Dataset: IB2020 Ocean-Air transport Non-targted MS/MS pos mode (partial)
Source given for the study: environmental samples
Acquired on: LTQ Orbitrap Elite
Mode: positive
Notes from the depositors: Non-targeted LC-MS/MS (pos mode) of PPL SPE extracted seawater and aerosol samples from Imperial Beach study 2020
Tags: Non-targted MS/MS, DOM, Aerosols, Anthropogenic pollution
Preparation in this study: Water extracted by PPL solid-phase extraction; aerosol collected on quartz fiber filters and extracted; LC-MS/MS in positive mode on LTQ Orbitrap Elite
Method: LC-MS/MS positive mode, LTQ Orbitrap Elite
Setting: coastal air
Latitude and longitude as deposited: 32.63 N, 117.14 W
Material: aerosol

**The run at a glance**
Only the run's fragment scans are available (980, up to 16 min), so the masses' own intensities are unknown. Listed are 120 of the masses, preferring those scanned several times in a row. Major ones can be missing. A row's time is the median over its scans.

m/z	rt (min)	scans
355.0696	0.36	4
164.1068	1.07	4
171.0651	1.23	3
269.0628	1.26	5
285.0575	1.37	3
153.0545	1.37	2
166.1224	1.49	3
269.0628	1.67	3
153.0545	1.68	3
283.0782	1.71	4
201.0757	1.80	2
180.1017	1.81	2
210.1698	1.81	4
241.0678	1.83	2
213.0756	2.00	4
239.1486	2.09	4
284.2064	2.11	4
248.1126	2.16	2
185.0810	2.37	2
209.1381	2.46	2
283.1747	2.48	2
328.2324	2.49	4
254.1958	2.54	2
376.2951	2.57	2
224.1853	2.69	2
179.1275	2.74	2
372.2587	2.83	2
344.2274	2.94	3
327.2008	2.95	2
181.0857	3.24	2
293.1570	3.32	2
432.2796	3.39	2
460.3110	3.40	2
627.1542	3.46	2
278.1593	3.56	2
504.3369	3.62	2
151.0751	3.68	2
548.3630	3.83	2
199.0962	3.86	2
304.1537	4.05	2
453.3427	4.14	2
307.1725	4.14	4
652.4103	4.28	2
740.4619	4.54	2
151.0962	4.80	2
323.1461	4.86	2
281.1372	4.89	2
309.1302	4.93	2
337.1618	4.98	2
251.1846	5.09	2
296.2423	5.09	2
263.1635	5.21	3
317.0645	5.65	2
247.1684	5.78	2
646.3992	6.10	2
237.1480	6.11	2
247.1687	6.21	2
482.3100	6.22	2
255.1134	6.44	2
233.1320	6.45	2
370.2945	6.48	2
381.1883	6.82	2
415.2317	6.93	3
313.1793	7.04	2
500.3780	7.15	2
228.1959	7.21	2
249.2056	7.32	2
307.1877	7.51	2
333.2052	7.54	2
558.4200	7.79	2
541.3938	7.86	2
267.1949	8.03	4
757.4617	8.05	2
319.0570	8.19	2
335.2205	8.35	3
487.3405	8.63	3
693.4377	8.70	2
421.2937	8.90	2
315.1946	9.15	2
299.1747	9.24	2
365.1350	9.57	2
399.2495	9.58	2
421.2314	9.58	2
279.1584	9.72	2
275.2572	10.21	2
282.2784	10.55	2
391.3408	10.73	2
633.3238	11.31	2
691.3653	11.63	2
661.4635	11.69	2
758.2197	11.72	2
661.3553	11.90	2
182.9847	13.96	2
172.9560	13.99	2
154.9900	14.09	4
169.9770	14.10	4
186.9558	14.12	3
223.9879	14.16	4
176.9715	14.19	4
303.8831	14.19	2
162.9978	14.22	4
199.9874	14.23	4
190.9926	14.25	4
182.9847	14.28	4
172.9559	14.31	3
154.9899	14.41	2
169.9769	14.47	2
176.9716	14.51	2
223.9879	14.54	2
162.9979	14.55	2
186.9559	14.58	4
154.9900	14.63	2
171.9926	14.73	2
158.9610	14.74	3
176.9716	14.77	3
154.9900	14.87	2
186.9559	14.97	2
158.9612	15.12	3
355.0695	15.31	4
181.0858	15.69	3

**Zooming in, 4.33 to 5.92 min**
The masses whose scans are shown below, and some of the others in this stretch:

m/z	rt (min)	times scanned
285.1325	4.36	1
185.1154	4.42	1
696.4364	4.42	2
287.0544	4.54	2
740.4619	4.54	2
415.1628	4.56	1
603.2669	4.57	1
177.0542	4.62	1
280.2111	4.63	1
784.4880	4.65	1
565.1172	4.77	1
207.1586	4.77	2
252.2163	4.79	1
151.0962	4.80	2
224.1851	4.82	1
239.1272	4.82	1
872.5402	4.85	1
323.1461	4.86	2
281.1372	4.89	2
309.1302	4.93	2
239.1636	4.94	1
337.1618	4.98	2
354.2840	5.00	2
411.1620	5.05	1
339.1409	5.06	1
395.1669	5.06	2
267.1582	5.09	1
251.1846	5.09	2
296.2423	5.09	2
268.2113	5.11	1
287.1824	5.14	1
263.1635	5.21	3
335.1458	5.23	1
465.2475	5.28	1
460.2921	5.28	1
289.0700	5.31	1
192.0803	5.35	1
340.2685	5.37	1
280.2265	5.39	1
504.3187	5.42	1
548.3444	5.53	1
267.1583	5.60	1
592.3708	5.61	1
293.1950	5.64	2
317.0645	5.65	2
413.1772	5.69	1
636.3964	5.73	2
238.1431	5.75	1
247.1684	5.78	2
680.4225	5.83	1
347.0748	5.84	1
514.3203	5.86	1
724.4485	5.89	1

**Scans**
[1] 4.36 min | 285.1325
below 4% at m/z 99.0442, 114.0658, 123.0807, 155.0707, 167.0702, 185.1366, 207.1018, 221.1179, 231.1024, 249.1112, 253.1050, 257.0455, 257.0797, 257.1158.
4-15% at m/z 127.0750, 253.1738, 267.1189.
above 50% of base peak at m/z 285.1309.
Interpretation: Tentative composition C14H21O6+. This ion alone may not settle the call.

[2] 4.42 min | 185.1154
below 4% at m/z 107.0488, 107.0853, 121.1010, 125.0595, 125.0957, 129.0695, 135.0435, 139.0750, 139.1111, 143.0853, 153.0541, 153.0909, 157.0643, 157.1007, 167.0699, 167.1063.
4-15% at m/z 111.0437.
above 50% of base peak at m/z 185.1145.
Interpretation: Mass differences fit CH2O2 to 139.1111. Small ions: 167.1063 C10H15O2+, 153.0909 C9H13O2+, 139.1111 C9H15O+, 125.0957 C8H13O+, 125.0595 C7H9O2+, 121.1010 C9H13+, 111.0437 C6H7O2+, 107.0853 C8H11+.

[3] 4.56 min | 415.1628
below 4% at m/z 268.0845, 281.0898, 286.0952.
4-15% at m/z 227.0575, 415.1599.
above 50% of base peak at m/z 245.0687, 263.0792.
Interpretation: Likely metal adduct ion.

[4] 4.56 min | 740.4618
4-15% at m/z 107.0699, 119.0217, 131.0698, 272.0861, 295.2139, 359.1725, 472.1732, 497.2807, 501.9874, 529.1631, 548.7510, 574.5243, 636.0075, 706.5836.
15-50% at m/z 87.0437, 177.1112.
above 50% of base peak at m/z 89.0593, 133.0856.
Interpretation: [M+NH4]+ of C32H66O17, probably HO-PEG16-OH, OCCOCCOCCOCCOCCOCCOCCOCCOCCOCCOCCOCCOCCOCCOCCOCCO. Likely class: Organooxygen compounds.
Peak formulas, by exact mass:
87.0437: C4H7O2+
89.0593: C4H9O2+
107.0699: C4H11O3+
131.0698: C6H11O3+
133.0856: C6H13O3+
177.1112: C8H17O4+
Chance of each structure for C32H66O17 [M+NH4]+:
HO-PEG16-OH, OCCOCCOCCOCCOCCOCCOCCOCCOCCOCCOCCOCCOCCOCCOCCOCCO, p=80%
not listed, p=20%

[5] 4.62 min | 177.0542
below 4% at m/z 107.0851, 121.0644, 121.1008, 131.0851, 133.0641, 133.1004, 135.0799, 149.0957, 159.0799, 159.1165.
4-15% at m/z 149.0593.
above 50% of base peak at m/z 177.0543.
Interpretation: The ion is C10H9O3+. This scan alone may not settle the call.

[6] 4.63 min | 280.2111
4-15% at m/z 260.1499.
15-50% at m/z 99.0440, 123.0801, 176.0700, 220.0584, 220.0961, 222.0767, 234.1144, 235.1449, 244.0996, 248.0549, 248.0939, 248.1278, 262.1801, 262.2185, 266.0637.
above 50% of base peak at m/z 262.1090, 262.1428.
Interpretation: Tentative composition C13H30NO5+. The call may need more than this one scan.

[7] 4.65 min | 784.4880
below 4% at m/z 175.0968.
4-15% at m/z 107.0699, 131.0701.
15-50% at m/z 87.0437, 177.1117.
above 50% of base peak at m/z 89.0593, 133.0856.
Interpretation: [M+NH4]+ of C34H70O18, probably HO-PEG17-OH, OCCOCCOCCOCCOCCOCCOCCOCCOCCOCCOCCOCCOCCOCCOCCOCCOCCO. Likely class: Organooxygen compounds.
Peak formulas, by exact mass:
87.0437: C4H7O2+
89.0593: C4H9O2+
107.0699: C4H11O3+
131.0701: C6H11O3+
133.0856: C6H13O3+
177.1117: C8H17O4+
Chance of each structure for C34H70O18 [M+NH4]+:
HO-PEG17-OH, OCCOCCOCCOCCOCCOCCOCCOCCOCCOCCOCCOCCOCCOCCOCCOCCOCCO, p=87%
not listed, p=13%

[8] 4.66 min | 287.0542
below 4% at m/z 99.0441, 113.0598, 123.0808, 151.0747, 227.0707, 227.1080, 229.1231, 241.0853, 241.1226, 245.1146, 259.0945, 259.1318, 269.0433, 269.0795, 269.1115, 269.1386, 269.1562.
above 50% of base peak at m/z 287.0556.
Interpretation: Mass differences fit H2O to 269.0433. Small ions: 113.0598 C6H9O2+, 99.0441 C5H7O2+.

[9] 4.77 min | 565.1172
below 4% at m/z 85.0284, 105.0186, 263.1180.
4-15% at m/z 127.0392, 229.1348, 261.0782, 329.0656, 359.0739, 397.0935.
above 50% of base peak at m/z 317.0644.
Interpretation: The ion is C25H25O15+. Likely class: Flavonoids.
Peak formulas, by exact mass:
127.0392: C6H7O3+
317.0644: C16H13O7+
329.0656: C17H13O7+
359.0739: C18H15O8+
Chance of each structure for C25H24O15 [M+H]+:
COc1c(-c2ccc(O)c(O)c2)oc2cc(OC3OC(COC(=O)CC(=O)O)C(O)C(O)C3O)cc(O)c2c1=O, p=10%
Isorhamnetin 3-(6''-malonylglucoside), COc1cc(-c2oc3cc(O)cc(O)c3c(=O)c2OC2OC(COC(=O)CC(=O)O)C(O)C(O)C2O)ccc1O, p=8%
not listed, p=82%

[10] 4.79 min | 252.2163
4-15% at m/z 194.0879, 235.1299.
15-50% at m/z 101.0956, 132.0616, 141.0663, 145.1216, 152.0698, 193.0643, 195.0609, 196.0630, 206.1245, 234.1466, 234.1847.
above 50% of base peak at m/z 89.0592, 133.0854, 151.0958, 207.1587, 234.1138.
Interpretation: Likely formula C12H26O4 ([M+NH4]+, ion C12H30NO4+).

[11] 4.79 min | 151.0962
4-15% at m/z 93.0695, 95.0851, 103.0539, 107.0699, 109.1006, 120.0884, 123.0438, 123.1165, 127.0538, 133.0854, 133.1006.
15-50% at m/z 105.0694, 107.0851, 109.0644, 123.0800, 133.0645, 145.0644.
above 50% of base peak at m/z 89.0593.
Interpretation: The ion is C6H15O4+. Possibly formed in the source.

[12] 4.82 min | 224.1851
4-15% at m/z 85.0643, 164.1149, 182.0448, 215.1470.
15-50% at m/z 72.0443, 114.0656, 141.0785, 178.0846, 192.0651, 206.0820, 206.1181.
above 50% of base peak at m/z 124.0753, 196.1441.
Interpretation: The ion is C10H26NO4+. This ion alone may not settle the call.

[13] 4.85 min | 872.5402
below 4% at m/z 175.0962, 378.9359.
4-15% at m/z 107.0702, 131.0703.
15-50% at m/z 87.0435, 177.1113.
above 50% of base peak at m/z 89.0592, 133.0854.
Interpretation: [M+NH4]+ of C38H78O20, probably OCCOCCOCCOCCOCCOCCOCCOCCOCCOCCOCCOCCOCCOCCOCCOCCOCCOCCOCCO.
Peak formulas, by exact mass:
87.0435: C4H7O2+
89.0592: C4H9O2+
107.0702: C4H11O3+
131.0703: C6H11O3+
133.0854: C6H13O3+
177.1113: C8H17O4+
Chance of each structure for C38H78O20 [M+NH4]+:
OCCOCCOCCOCCOCCOCCOCCOCCOCCOCCOCCOCCOCCOCCOCCOCCOCCOCCOCCO, p=72%
not listed, p=28%

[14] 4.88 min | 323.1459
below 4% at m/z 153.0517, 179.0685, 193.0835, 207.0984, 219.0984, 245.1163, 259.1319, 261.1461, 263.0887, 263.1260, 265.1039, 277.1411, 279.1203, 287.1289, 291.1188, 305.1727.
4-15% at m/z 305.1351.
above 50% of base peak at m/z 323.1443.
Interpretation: Tentative composition C15H24NaO6+. This scan alone may not settle the call.
Peak formulas, by exact mass:
153.0517: C6H10NaO3+ (loss of C9H14O3)
193.0835: C9H14NaO3+ (loss of C6H10O3)
207.0984: C10H16NaO3+ (loss of C5H8O3)
219.0984: C11H16NaO3+ (loss of C4H8O3)
245.1163: C15H17O3+
261.1461: C14H22NaO3+ (loss of CH2O3)
263.0887: C12H16NaO5+ (loss of C3H8O)
263.1260: C15H19O4+
265.1039: C12H18NaO5+ (loss of C3H6O)
277.1411: C14H22NaO4+ (loss of CH2O2)
279.1203: C13H20NaO5+ (loss of C2H4O)
291.1188: C14H20NaO5+ (loss of CH4O)
305.1351: C15H22NaO5+ (loss of H2O)
323.1443: precursor

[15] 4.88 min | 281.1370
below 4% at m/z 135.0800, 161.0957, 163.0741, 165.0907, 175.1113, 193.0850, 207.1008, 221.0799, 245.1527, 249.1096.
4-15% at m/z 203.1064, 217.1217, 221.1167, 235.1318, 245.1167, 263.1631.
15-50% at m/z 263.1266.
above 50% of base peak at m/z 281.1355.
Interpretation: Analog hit: artemisinin | CC1CCC2C(C)C(=O)OC3OC4(C)CCC1C32OO4 | [M+H-H2O]+ | delta +15.9949 | +O. Ion formula C15H21O5+. Treat the relationship as a lead only.
Peak formulas, by exact mass:
135.0800: C9H11O+ (loss of C6H10O4)
161.0957: C11H13O+ (loss of C4H8O4)
163.0741: C10H11O2+ (loss of C5H10O3)
165.0907: C10H13O2+ (loss of C5H8O3)
175.1113: C12H15O+ (loss of C3H6O4)
193.0850: C11H13O3+ (loss of C4H8O2)
203.1064: C13H15O2+ (loss of C2H6O3)
207.1008: C12H15O3+ (loss of C3H6O2)
217.1217: C14H17O2+ (loss of CH2O2 + H2O)
221.1167: C13H17O3+ (loss of C2H4O2)
235.1318: C14H19O3+ (loss of CH2O2)
245.1167: C15H17O3+ (loss of 2 H2O)
263.1266: C15H19O4+ (loss of H2O)
281.1355: precursor

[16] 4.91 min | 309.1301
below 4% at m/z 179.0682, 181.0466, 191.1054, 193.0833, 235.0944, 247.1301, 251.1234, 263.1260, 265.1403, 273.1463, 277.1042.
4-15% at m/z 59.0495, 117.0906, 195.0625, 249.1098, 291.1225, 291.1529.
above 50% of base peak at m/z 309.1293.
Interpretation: Likely formula C14H22O6 ([M+Na]+, ion C14H22NaO6+).
Peak formulas, by exact mass:
59.0495: C3H7O+
117.0906: C6H13O2+ (loss of C8H9NaO4)
179.0682: C8H12NaO3+ (loss of C6H10O3)
181.0466: C7H10NaO4+ (loss of C7H12O2)
191.1054: C12H15O2+
193.0833: C9H14NaO3+ (loss of C5H8O3)
195.0625: C8H12NaO4+ (loss of C6H10O2)
247.1301: C13H20NaO3+ (loss of CH2O3)
249.1098: C12H18NaO4+ (loss of C2H4O2)
265.1403: C13H22NaO4+ (loss of CO2)
277.1042: C13H18NaO5+ (loss of CH4O)
309.1293: precursor

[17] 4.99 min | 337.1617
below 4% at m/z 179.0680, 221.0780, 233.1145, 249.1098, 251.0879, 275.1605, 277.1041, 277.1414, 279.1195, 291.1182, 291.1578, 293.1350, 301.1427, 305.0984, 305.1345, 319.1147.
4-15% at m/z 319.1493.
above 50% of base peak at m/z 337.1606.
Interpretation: Likely formula C16H26O6 ([M+Na]+, ion C16H26NaO6+). This scan alone may not settle the call.
Peak formulas, by exact mass:
179.0680: C8H12NaO3+ (loss of C8H14O3)
221.0780: C10H14NaO4+ (loss of C6H12O2)
233.1145: C12H18NaO3+ (loss of C4H8O3)
249.1098: C12H18NaO4+ (loss of C4H8O2)
251.0879: C11H16NaO5+ (loss of C5H10O)
275.1605: C15H24NaO3+ (loss of CH2O3)
277.1041: C13H18NaO5+ (loss of C3H8O)
279.1195: C13H20NaO5+ (loss of C3H6O)
291.1182: C14H20NaO5+ (loss of C2H6O)
293.1350: C14H22NaO5+ (loss of C2H4O)
305.1345: C15H22NaO5+ (loss of CH4O)
319.1493: C16H24NaO5+ (loss of H2O)
337.1606: precursor

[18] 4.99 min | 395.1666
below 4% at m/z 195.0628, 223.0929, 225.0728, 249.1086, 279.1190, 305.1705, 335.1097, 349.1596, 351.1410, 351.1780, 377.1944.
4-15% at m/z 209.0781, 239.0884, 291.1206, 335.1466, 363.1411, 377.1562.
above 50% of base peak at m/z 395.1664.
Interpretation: Tentative composition C18H28NaO8+.
Peak formulas, by exact mass:
195.0628: C8H12NaO4+
209.0781: C9H14NaO4+ (loss of C9H14O4)
223.0929: C10H16NaO4+ (loss of C8H12O4)
225.0728: C9H14NaO5+ (loss of C9H14O3)
239.0884: C10H16NaO5+ (loss of C8H12O3)
249.1086: C12H18NaO4+ (loss of C6H10O4)
279.1190: C13H20NaO5+ (loss of C5H8O3)
291.1206: C16H19O5+
305.1705: C16H26NaO4+ (loss of C2H2O4)
335.1097: C15H20NaO7+ (loss of C3H8O)
335.1466: C16H24NaO6+ (loss of C2H4O2)
351.1410: C16H24NaO7+ (loss of C2H4O)
351.1780: C17H28NaO6+ (loss of CO2)
363.1411: C17H24NaO7+ (loss of CH4O)
377.1562: C18H26NaO7+ (loss of H2O)
395.1664: precursor

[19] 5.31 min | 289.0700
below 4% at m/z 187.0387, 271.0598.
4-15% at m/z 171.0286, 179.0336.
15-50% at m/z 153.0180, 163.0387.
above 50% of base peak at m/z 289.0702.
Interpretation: Neutral formula C15H12O6 ([M+H]+); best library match Eriodictyol, SMILES O=C1CC(c2ccc(O)c(O)c2)Oc2cc(O)cc(O)c21. Ambiguous: O=C1c2cc(O)cc(O)c2OCC1c1ccc(O)c(O)c1 fits too. Belongs to Phenylpropanoids and polyketides / Flavonoids.
Peak formulas, by exact mass:
153.0180: C7H5O4+ (loss of C8H8O2)
163.0387: C9H7O3+ (loss of C6H6O3)
179.0336: C9H7O4+ (loss of C6H6O2)
187.0387: C11H7O3+ (loss of C4H6O3)
271.0598: C15H11O5+ (loss of H2O)
289.0702: precursor

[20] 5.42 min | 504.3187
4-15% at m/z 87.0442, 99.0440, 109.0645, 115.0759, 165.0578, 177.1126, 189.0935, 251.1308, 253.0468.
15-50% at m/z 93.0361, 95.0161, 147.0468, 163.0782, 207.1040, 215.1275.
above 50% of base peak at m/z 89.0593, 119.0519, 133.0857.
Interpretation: Small ions: 133.0857 C6H13O3+, 109.0645 C7H9O+, 99.0440 C5H7O2+, 89.0593 C4H9O2+, 87.0442 C4H7O2+.

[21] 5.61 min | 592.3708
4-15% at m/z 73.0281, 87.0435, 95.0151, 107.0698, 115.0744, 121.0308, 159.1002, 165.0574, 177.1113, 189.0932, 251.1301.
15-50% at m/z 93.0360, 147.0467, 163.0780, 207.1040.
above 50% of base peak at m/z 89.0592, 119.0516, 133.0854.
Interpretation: Small ions: 133.0854 C6H13O3+, 107.0698 C4H11O3+, 89.0592 C4H9O2+, 87.0435 C4H7O2+, 73.0281 C3H5O2+.

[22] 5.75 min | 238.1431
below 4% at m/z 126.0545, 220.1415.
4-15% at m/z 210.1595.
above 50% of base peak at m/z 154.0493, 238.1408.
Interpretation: Formula candidates: C13H20NO3+, score 0.46. Small ions: 154.0493 C7H8NO3+.

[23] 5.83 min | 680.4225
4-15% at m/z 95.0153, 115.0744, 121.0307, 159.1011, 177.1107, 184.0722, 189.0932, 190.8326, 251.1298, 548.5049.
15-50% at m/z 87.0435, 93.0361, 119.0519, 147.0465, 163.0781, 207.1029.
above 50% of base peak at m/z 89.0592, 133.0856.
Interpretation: Small ions: 159.1011 C8H15O3+, 133.0856 C6H13O3+, 89.0592 C4H9O2+, 87.0435 C4H7O2+.

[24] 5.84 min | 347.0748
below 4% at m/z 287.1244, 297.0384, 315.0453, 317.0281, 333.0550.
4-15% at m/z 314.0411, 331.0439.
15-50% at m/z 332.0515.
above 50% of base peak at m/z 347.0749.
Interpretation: The ion is C17H15O8+. Likely class: Flavonoids.
Peak formulas, by exact mass:
297.0384: C16H9O6+
314.0411: C16H10O7+•
317.0281: C15H9O8+ (loss of C2H6)
331.0439: C16H11O8+ (loss of CH4)
332.0515: C16H12O8+•
347.0749: precursor

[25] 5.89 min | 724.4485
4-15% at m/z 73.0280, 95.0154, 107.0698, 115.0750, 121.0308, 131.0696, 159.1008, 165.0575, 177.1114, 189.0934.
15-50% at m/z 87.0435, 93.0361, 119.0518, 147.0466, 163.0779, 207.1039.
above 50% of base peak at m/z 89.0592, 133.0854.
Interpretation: Small ions: 159.1008 C8H15O3+, 133.0854 C6H13O3+, 131.0696 C6H11O3+, 115.0750 C6H11O2+, 107.0698 C4H11O3+, 89.0592 C4H9O2+, 87.0435 C4H7O2+, 73.0280 C3H5O2+.

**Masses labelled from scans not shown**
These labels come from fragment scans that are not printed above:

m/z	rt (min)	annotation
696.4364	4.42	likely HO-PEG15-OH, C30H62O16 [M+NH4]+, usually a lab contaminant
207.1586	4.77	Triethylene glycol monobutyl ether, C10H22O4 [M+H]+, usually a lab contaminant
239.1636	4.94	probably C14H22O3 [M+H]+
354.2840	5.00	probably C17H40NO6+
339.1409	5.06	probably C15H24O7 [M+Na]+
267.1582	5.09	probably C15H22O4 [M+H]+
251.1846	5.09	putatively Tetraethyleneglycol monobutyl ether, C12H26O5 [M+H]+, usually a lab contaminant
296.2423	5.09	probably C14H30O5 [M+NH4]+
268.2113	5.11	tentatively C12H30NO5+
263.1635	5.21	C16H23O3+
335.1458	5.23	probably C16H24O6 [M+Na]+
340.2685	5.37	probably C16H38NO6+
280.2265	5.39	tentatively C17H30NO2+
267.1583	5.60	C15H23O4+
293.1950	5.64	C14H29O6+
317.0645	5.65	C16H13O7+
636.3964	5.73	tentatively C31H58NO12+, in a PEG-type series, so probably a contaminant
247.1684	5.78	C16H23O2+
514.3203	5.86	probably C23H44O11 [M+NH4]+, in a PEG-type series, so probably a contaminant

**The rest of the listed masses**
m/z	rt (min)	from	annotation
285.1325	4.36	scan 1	tentatively C14H21O6+
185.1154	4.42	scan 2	unknown
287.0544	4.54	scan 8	unknown
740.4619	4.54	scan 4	likely HO-PEG16-OH, C32H66O17 [M+NH4]+, usually a lab contaminant
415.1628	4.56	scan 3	probably a metal adduct ion
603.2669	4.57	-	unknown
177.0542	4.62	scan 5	probably C10H9O3+
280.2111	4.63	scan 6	tentatively C13H30NO5+
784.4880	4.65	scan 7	likely HO-PEG17-OH, C34H70O18 [M+NH4]+, usually a lab contaminant
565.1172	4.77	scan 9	C25H25O15+
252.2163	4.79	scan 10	probably C12H26O4 [M+NH4]+
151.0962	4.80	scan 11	probably C6H15O4+
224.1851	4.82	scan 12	probably C10H26NO4+
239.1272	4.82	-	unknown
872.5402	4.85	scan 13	likely OCCOCCOCCOCCOCCOCCOCCOCCOCCOCCOCCOCCOCCOCCOCCOCCOCCOCCOCCO, C38H78O20 [M+NH4]+, usually a lab contaminant
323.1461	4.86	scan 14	tentatively C15H24NaO6+
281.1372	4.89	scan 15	C15H21O5+
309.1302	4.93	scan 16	probably C14H22O6 [M+Na]+
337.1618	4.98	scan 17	probably C16H26O6 [M+Na]+
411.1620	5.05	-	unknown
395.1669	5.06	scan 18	tentatively C18H28NaO8+
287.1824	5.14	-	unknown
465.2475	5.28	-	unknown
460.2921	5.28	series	probably a PEG-type polymer or detergent, one of a series 44.026 Da apart in neutral mass
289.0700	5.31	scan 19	putatively Eriodictyol or an isomer, C15H12O6 [M+H]+
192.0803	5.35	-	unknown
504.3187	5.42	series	probably a PEG-type polymer or detergent, one of a series 44.026 Da apart in neutral mass
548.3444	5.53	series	probably a PEG-type polymer or detergent, one of a series 44.026 Da apart in neutral mass
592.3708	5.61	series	probably a PEG-type polymer or detergent, one of a series 44.026 Da apart in neutral mass
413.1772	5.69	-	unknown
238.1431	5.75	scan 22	unknown
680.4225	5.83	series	probably a PEG-type polymer or detergent, one of a series 44.026 Da apart in neutral mass
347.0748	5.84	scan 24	C17H15O8+
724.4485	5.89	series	probably a PEG-type polymer or detergent, one of a series 44.026 Da apart in neutral mass